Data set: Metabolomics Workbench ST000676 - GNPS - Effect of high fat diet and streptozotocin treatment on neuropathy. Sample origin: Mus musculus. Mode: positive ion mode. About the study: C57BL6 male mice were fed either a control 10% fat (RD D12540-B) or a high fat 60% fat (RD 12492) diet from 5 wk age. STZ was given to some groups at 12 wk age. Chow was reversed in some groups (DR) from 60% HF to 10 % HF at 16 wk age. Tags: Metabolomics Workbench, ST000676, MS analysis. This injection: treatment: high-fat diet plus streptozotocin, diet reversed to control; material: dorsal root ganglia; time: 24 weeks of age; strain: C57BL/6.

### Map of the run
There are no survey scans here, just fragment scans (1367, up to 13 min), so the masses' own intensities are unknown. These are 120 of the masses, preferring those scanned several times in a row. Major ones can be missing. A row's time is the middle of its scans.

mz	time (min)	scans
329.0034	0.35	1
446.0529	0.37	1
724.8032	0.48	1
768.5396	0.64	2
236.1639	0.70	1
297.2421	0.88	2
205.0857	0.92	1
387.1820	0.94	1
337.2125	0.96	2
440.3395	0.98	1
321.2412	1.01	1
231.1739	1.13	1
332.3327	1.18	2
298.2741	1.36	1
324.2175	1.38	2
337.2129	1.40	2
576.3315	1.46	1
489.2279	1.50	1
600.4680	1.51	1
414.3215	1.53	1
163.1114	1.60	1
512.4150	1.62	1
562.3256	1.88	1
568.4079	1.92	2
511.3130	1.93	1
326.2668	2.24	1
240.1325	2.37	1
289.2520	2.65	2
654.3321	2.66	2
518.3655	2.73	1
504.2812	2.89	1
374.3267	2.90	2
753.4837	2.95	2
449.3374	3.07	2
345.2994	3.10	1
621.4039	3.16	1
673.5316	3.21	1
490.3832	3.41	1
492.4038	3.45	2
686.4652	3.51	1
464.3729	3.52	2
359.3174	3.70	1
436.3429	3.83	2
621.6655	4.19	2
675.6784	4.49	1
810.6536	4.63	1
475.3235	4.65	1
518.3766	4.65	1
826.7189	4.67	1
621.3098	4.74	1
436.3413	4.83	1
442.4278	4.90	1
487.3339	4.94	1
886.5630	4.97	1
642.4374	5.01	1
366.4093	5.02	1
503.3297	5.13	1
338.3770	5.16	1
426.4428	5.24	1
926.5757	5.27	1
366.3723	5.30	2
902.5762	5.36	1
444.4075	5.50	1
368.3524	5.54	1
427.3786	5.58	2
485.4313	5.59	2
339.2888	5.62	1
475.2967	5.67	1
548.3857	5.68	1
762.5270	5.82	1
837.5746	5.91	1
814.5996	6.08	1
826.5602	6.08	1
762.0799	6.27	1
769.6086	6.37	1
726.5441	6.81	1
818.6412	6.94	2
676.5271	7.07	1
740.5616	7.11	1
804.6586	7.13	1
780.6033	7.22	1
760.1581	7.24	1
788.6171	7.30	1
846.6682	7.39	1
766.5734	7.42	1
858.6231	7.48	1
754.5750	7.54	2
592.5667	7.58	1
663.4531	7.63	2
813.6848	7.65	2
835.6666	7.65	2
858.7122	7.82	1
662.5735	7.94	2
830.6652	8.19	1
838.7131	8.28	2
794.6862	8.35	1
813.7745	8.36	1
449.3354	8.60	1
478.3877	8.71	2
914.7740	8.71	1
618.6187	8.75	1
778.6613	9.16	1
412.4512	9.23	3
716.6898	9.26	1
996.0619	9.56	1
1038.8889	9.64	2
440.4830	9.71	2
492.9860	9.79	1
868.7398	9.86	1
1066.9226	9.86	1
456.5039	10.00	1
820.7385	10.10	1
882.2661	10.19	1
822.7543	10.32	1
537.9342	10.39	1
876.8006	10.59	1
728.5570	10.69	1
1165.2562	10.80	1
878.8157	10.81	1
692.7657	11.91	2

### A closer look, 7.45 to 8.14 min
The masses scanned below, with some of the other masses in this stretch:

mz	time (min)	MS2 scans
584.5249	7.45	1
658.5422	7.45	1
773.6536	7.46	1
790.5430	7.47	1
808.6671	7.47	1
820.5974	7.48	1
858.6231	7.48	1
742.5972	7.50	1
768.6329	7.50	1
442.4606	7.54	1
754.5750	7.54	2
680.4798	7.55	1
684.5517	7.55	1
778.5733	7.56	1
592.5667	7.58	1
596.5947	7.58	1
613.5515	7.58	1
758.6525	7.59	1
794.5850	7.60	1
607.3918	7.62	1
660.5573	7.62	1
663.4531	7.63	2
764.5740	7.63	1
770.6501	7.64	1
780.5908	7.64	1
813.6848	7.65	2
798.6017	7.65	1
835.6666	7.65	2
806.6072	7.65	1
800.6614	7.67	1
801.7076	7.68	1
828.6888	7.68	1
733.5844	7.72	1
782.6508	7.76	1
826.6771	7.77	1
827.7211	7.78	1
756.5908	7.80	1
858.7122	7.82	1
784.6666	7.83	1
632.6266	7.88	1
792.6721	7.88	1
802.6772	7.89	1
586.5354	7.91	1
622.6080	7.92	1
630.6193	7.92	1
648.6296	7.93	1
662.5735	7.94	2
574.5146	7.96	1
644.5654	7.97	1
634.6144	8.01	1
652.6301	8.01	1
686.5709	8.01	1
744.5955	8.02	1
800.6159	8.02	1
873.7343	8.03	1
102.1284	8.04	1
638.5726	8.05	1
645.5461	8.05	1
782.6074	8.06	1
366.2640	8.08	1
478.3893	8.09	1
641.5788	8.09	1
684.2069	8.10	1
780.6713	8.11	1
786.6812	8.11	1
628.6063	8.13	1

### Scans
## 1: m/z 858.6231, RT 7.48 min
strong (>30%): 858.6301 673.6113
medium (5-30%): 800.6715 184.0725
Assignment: Lipid: PS 41:2 (C47H88NO10P, [M+H]+).
Peaks: 858.6301 C47H89NO10P+ precursor | 673.6113 C44H81O4+

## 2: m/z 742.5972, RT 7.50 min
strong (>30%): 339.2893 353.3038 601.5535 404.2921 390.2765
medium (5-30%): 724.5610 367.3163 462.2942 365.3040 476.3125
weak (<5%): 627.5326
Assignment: Candidate ion formulas, none certain: C46H80NO6+, score 0.45. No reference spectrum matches.

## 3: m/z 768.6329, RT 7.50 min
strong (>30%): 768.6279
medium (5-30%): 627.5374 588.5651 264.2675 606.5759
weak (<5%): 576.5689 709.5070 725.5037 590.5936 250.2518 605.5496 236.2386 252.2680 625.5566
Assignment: Likely formula C45H85NO8 ([M+H]+, ion C45H86NO8+). (p = 0.93).
Peaks: 768.6279 C45H86NO8+ precursor | 625.5566 C42H73O3+ | 606.5759 C39H76NO3+ | 605.5496 C39H73O4+ | 576.5689 C38H74NO2+ | 264.2675 C18H34N+ | 252.2680 C17H34N+ | 250.2518 C17H32N+ | 236.2386 C16H30N+

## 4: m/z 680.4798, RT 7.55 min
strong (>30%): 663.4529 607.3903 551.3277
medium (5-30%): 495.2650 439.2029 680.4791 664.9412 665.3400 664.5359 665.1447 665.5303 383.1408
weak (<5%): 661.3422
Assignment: [M+NH4]+ of C42H63O4P; best candidate, uncertain: Tris(2,4-di-tert-butylphenyl)phosphate, CC(C)(C)c1ccc(OP(=O)(Oc2ccc(C(C)(C)C)cc2C(C)(C)C)Oc2ccc(C(C)(C)C)cc2C(C)(C)C)c(C(C)(C)C)c1. (p = 0.60). Class: Organic phosphoric acids and derivatives.
Peaks: 680.4791 C42H67NO4P+ precursor | 663.4529 C42H64O4P+ loss of NH3 | 607.3903 C38H56O4P+ loss of C4H11N | 551.3277 C34H48O4P+ | 495.2650 C30H40O4P+ | 439.2029 C26H32O4P+ | 383.1408 C22H24O4P+
Structure candidates for C42H63O4P [M+NH4]+, most likely first: Tris(2,4-di-tert-butylphenyl)phosphate, CC(C)(C)c1ccc(OP(=O)(Oc2ccc(C(C)(C)C)cc2C(C)(C)C)Oc2ccc(C(C)(C)C)cc2C(C)(C)C)c(C(C)(C)C)c1, p=0.60 | tris(3,5-ditert-butylphenyl) phosphate, CC(C)(C)c1cc(OP(=O)(Oc2cc(C(C)(C)C)cc(C(C)(C)C)c2)Oc2cc(C(C)(C)C)cc(C(C)(C)C)c2)cc(C(C)(C)C)c1, p=0.04 | not listed, p=0.36

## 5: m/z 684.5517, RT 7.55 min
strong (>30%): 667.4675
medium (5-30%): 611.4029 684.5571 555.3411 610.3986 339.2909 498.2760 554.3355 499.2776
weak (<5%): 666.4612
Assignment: Tentative composition C43H74NO5+. Much of the strong signal is not assigned to this ion.

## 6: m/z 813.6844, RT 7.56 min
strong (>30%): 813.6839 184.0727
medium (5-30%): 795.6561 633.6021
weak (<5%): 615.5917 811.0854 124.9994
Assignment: Level 3: SM 42:2;O2 | C47H93N2O6P | [M+H]+.
Peaks: 813.6839 C47H94N2O6P+ precursor | 184.0727 C5H15NO4P+ | 124.9994 C2H6O4P+

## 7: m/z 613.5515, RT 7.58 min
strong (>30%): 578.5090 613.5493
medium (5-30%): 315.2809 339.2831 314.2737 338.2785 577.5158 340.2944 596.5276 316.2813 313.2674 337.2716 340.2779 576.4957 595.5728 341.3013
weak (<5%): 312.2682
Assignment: Tentative composition C36H73N2O5+. (p = 0.59).
Peaks: 613.5493 C36H73N2O5+ precursor | 596.5276 C36H70NO5+ loss of NH3 | 578.5090 C36H68NO4+ loss of H2O + NH3 | 315.2809 C21H35N2+ | 312.2682 C22H34N+

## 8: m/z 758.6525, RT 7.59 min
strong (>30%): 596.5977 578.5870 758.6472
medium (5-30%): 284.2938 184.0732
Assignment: Probably HexCer 38:0;O2, C44H87NO8, as [M+H]+. (p = 0.85).
Peaks: 758.6472 C44H88NO8+ precursor | 596.5977 C38H78NO3+ | 578.5870 C38H76NO2+ | 284.2938 C18H38NO+

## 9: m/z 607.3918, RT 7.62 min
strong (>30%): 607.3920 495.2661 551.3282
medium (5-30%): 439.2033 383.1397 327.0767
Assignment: Likely formula C38H55O4P ([M+H]+, ion C38H56O4P+). (p = 0.87). Class: Organic phosphoric acids and derivatives.
Peaks: 607.3920 C38H56O4P+ precursor | 551.3282 C34H48O4P+ loss of C4H8 | 495.2661 C30H40O4P+ | 439.2033 C26H32O4P+ | 383.1397 C22H24O4P+ | 327.0767 C18H16O4P+
Structure candidates for C38H55O4P [M+H]+, most likely first: CC(C)(C)c1ccc(OP(=O)(Oc2ccc(C(C)(C)C)cc2C(C)(C)C)Oc2ccc(C(C)(C)C)cc2C(C)(C)C)cc1 (in silico), p=0.16 | (2-tert-butylphenyl) bis(2,4-ditert-butylphenyl) phosphate, CC(C)(C)c1ccc(OP(=O)(Oc2ccccc2C(C)(C)C)Oc2ccc(C(C)(C)C)cc2C(C)(C)C)c(C(C)(C)C)c1, p=0.04 | not listed, p=0.80

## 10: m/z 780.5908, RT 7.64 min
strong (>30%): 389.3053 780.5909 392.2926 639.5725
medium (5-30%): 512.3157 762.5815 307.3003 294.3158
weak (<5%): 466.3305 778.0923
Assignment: A weak lead: PE O-40:5, C45H82NO7P, [M+H]+. (p = 0.52).
Peaks: 780.5909 C45H83NO7P+ precursor | 762.5815 C45H81NO6P+ loss of H2O | 639.5725 C43H75O3+ | 512.3157 C27H47NO6P+ | 466.3305 C23H49NO6P+ | 389.3053 C25H41O3+ | 307.3003 C21H39O+ | 294.3158 C20H40N+

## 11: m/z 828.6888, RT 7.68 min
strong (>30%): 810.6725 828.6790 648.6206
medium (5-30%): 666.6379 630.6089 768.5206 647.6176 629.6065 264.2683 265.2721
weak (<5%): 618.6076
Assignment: Mass differences fit H2O to 810.6725, C6H10O5 to 666.6379, C6H12O6 to 648.6206. No confident formula. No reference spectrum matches.

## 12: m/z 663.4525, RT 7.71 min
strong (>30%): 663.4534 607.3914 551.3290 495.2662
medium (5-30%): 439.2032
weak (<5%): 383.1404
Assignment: Comes out with scan 4, and together they fit one molecule, C42H63O4P, as [M+NH4]+ there and [M+H]+ here. [M+H]+ of Tris(2,4-di-tert-butylphenyl)phosphate (C42H63O4P); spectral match. c1c(C(C)(C)C)ccc(OP(=O)(Oc2ccc(C(C)(C)C)cc2C(C)(C)C)Oc2ccc(C(C)(C)C)cc2C(C)(C)C)c1C(C)(C)C No standard was run, so an isomer is possible. Class: Organic acids and derivatives / Organic phosphoric acids and derivatives.
Peaks: 663.4534 C42H64O4P+ precursor | 607.3914 C38H56O4P+ loss of C4H8 | 551.3290 C34H48O4P+ | 495.2662 C30H40O4P+ | 439.2032 C26H32O4P+ | 383.1404 C22H24O4P+

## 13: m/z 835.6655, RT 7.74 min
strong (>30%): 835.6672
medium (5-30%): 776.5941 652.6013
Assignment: Appears at about the same time as scan 6, and together they fit one molecule, C47H93N2O6P, as [M+H]+ there and [M+Na]+ here. Lipid SM 42:2;O2 (C47H93N2O6P, [M+Na]+); chains and positions are not fixed. (p = 0.95).
Peaks: 835.6672 C47H93N2NaO6P+ precursor | 776.5941 C44H84NNaO6P+ loss of C3H9N

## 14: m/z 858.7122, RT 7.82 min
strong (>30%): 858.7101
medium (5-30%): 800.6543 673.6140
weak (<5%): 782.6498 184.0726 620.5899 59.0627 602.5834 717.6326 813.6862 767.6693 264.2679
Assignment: Tentative composition C48H96N3O9+. Another ion of the same compound would help confirm this. (p = 0.77).
Peaks: 858.7101 C48H96N3O9+ precursor | 813.6862 C47H93N2O8+ loss of CH3NO | 800.6543 C46H90NO9+ loss of C2H6N2 | 782.6498 C46H88NO8+ loss of C2H8N2O | 767.6693 C47H91O7+ loss of CH5N3O2 | 264.2679 C18H34N+

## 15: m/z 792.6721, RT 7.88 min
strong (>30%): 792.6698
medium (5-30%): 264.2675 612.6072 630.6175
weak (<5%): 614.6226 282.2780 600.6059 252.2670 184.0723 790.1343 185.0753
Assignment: A weak lead: HexCer 42:2;O2, C48H91NO8, [M+H-H2O]+. (p = 0.60).
Peaks: 792.6698 C48H90NO7+ precursor | 630.6175 C42H80NO2+ | 614.6226 C42H80NO+ | 612.6072 C42H78NO+ | 600.6059 C41H78NO+ | 282.2780 C18H36NO+ | 264.2675 C18H34N+ | 252.2670 C17H34N+

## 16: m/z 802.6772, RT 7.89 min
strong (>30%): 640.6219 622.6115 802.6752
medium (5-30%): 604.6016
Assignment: Probably HexCer 40:0;O3, C46H91NO9, as [M+H]+. (p = 0.80).
Peaks: 802.6752 C46H92NO9+ precursor | 640.6219 C40H82NO4+ | 622.6115 C40H80NO3+ | 604.6016 C40H78NO2+

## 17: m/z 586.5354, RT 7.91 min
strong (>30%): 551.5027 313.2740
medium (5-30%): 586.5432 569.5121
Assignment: Likely formula C35H68O5 ([M+NH4]+, ion C35H72NO5+). (p = 0.99). Class: Glycerolipids.
Peaks: 586.5432 C35H72NO5+ precursor | 569.5121 C35H69O5+ loss of NH3 | 551.5027 C35H67O4+ loss of H2O + NH3 | 313.2740 C19H37O3+

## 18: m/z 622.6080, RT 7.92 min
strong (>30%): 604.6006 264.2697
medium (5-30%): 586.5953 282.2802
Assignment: The ion is C40H80NO3+. (p = 1.00). Class: Sphingolipids.
Peaks: 604.6006 C40H78NO2+ loss of H2O | 586.5953 C40H76NO+ loss of 2 H2O | 282.2802 C18H36NO+ | 264.2697 C18H34N+

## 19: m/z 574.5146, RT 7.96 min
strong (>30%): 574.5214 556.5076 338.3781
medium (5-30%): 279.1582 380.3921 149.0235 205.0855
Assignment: A weak lead: Cer 35:1;O2, C35H69NO3, [M+Na]+. Another ion of the same compound would help confirm this. (p = 0.53).
Peaks: 574.5214 C35H69NNaO3+ precursor | 556.5076 C35H67NNaO2+ loss of H2O | 338.3781 C23H48N+

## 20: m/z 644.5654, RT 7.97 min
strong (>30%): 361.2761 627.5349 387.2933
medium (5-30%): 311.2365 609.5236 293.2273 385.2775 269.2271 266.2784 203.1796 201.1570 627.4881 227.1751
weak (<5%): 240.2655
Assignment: Tentative composition C41H74NO4+.
Peaks: 627.5349 C41H71O4+ loss of NH3 | 609.5236 C41H69O3+ loss of H2O + NH3 | 361.2761 C23H37O3+ | 311.2365 C22H31O+ | 293.2273 C22H29+ | 269.2271 C20H29+ | 203.1796 C15H23+

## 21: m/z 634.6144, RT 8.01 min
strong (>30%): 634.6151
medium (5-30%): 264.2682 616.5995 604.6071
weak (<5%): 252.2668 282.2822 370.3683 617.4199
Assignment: The ion is C41H80NO3+. (p = 1.00). Class: Sphingolipids.
Peaks: 634.6151 C41H80NO3+ precursor | 616.5995 C41H78NO2+ loss of H2O | 370.3683 C23H48NO2+ | 264.2682 C18H34N+ | 252.2668 C17H34N+

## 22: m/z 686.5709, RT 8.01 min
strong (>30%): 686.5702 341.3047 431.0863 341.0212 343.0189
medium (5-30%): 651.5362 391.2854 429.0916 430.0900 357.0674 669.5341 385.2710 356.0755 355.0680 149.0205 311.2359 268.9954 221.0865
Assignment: The ion is C43H76NO5+.

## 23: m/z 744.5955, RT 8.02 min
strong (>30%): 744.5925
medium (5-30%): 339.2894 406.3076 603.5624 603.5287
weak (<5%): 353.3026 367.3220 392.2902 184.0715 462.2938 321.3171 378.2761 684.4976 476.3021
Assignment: Likely formula C42H82NO7P ([M+H]+, ion C42H83NO7P+). (p = 0.97). Class: Glycerophospholipids.
Peaks: 744.5925 C42H83NO7P+ precursor | 462.2938 C23H45NO6P+ | 392.2902 C20H43NO4P+ | 367.3220 C23H43O3+ | 353.3026 C22H41O3+ | 339.2894 C21H39O3+ | 321.3171 C22H41O+ | 184.0715 C5H15NO4P+

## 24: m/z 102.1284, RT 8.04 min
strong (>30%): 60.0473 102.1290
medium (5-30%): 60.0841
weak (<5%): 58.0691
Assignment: Tentative composition C6H16N+.

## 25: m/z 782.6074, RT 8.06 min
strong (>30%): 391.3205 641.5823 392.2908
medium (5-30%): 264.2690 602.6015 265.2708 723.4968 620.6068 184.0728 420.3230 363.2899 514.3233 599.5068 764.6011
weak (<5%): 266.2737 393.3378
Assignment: The ion is C45H85NO7P+. (p = 0.97). Class: Glycerophospholipids.
Peaks: 641.5823 C43H77O3+ | 620.6068 C44H78N+ | 393.3378 C25H45O3+ | 391.3205 C25H43O3+ | 363.2899 C23H39O3+ | 264.2690 C18H34N+ | 184.0728 C5H15NO4P+

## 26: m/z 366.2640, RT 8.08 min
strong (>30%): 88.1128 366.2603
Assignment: Tentative composition C21H36NO4+. This scan alone may not settle the call. (p = 0.84).
Peaks: 366.2603 C21H36NO4+ precursor | 88.1128 C5H14N+

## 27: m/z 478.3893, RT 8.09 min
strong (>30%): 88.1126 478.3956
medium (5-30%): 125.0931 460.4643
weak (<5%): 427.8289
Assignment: Low-mass fragments fit 88.1126 C5H14N+. Candidate ion formulas, none certain: C29H52NO4+, score 0.53. The first would be C29H51NO4 as [M+H]+. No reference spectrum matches.

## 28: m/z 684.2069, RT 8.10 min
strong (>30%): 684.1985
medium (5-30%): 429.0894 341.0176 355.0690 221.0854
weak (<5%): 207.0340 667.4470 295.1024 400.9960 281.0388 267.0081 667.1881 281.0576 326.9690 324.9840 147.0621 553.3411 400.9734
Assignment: Reads as siloxane background ion. (p = 0.95)

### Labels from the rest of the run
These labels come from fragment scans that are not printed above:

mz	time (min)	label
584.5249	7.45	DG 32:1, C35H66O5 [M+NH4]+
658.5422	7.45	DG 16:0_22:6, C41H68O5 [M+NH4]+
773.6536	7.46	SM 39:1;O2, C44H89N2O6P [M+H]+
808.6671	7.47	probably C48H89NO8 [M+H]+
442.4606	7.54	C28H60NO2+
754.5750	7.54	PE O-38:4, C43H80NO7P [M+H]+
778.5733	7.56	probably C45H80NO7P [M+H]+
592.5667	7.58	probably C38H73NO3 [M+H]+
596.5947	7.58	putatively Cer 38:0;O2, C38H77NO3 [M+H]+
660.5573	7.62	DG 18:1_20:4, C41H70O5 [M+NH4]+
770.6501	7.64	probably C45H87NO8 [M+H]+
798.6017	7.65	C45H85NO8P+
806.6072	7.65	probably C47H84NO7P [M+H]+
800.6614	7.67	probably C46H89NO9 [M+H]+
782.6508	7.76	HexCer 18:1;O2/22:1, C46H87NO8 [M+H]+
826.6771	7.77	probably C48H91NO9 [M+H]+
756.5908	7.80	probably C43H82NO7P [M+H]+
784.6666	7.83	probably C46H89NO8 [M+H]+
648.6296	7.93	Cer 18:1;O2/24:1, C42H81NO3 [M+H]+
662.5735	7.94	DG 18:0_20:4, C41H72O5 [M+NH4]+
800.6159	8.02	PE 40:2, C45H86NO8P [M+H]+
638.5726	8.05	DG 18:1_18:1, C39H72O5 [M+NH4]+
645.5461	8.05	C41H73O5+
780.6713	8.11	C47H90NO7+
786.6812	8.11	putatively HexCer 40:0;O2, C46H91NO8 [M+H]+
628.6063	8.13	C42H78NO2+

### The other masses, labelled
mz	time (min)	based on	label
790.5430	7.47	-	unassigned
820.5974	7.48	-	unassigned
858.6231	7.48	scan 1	PS 41:2, C47H88NO10P [M+H]+
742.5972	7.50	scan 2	unassigned
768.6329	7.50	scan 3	probably C45H85NO8 [M+H]+
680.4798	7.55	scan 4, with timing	probably [M+NH4]+ of the molecule that gives 663.4531 (putatively Tris(2,4-di-tert-butylphenyl)phosphate), usually a lab contaminant
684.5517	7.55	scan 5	tentatively C43H74NO5+ (the spectrum may be mixed)
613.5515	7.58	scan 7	tentatively C36H73N2O5+
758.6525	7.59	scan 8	likely HexCer 38:0;O2, C44H87NO8 [M+H]+
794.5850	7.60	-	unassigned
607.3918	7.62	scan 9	probably C38H55O4P [M+H]+
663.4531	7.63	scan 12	putatively Tris(2,4-di-tert-butylphenyl)phosphate, C42H63O4P [M+H]+, usually a lab contaminant
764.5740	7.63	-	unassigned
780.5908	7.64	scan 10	tentatively PE O-40:5, C45H82NO7P [M+H]+
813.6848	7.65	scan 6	SM 42:2;O2, C47H93N2O6P [M+H]+
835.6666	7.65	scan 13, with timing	probably [M+Na]+ of the molecule that gives 813.6848 (SM 42:2;O2)
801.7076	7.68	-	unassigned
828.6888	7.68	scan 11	unassigned
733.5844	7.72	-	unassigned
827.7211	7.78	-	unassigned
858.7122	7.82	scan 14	tentatively C48H96N3O9+
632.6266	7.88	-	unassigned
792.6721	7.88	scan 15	tentatively HexCer 42:2;O2, C48H91NO8 [M+H-H2O]+
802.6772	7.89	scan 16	likely HexCer 40:0;O3, C46H91NO9 [M+H]+
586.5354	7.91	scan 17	probably C35H68O5 [M+NH4]+
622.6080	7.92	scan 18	C40H80NO3+
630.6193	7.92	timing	probably [M+H-H2O]+ of the molecule that gives 648.6296 (Cer 18:1;O2/24:1)
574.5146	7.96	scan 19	tentatively Cer 35:1;O2, C35H69NO3 [M+Na]+
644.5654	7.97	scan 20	tentatively C41H74NO4+
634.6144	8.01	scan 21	C41H80NO3+
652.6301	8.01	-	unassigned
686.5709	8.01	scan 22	probably C43H76NO5+
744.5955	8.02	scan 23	probably C42H82NO7P [M+H]+
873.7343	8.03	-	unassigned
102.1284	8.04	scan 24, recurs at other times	tentatively C6H16N+ (perhaps background, or a peak's tail)
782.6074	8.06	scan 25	C45H85NO7P+
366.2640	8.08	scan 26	tentatively C21H36NO4+
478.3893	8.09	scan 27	unassigned
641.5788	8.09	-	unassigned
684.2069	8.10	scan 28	probably a siloxane background ion

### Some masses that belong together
- At 7.63 min, 2 masses probably come from one molecule, putatively Tris(2,4-di-tert-butylphenyl)phosphate (C42H63O4P), usually a lab contaminant: 663.4531 [M+H]+ and 680.4798 [M+NH4]+.
- At 7.65 min, 2 masses probably come from one molecule, SM 42:2;O2 (C47H93N2O6P): 813.6848 [M+H]+ and 835.6666 [M+Na]+.
- At 7.93 min, 2 masses probably come from one molecule, Cer 18:1;O2/24:1 (C42H81NO3): 648.6296 [M+H]+ and 630.6193 [M+H-H2O]+.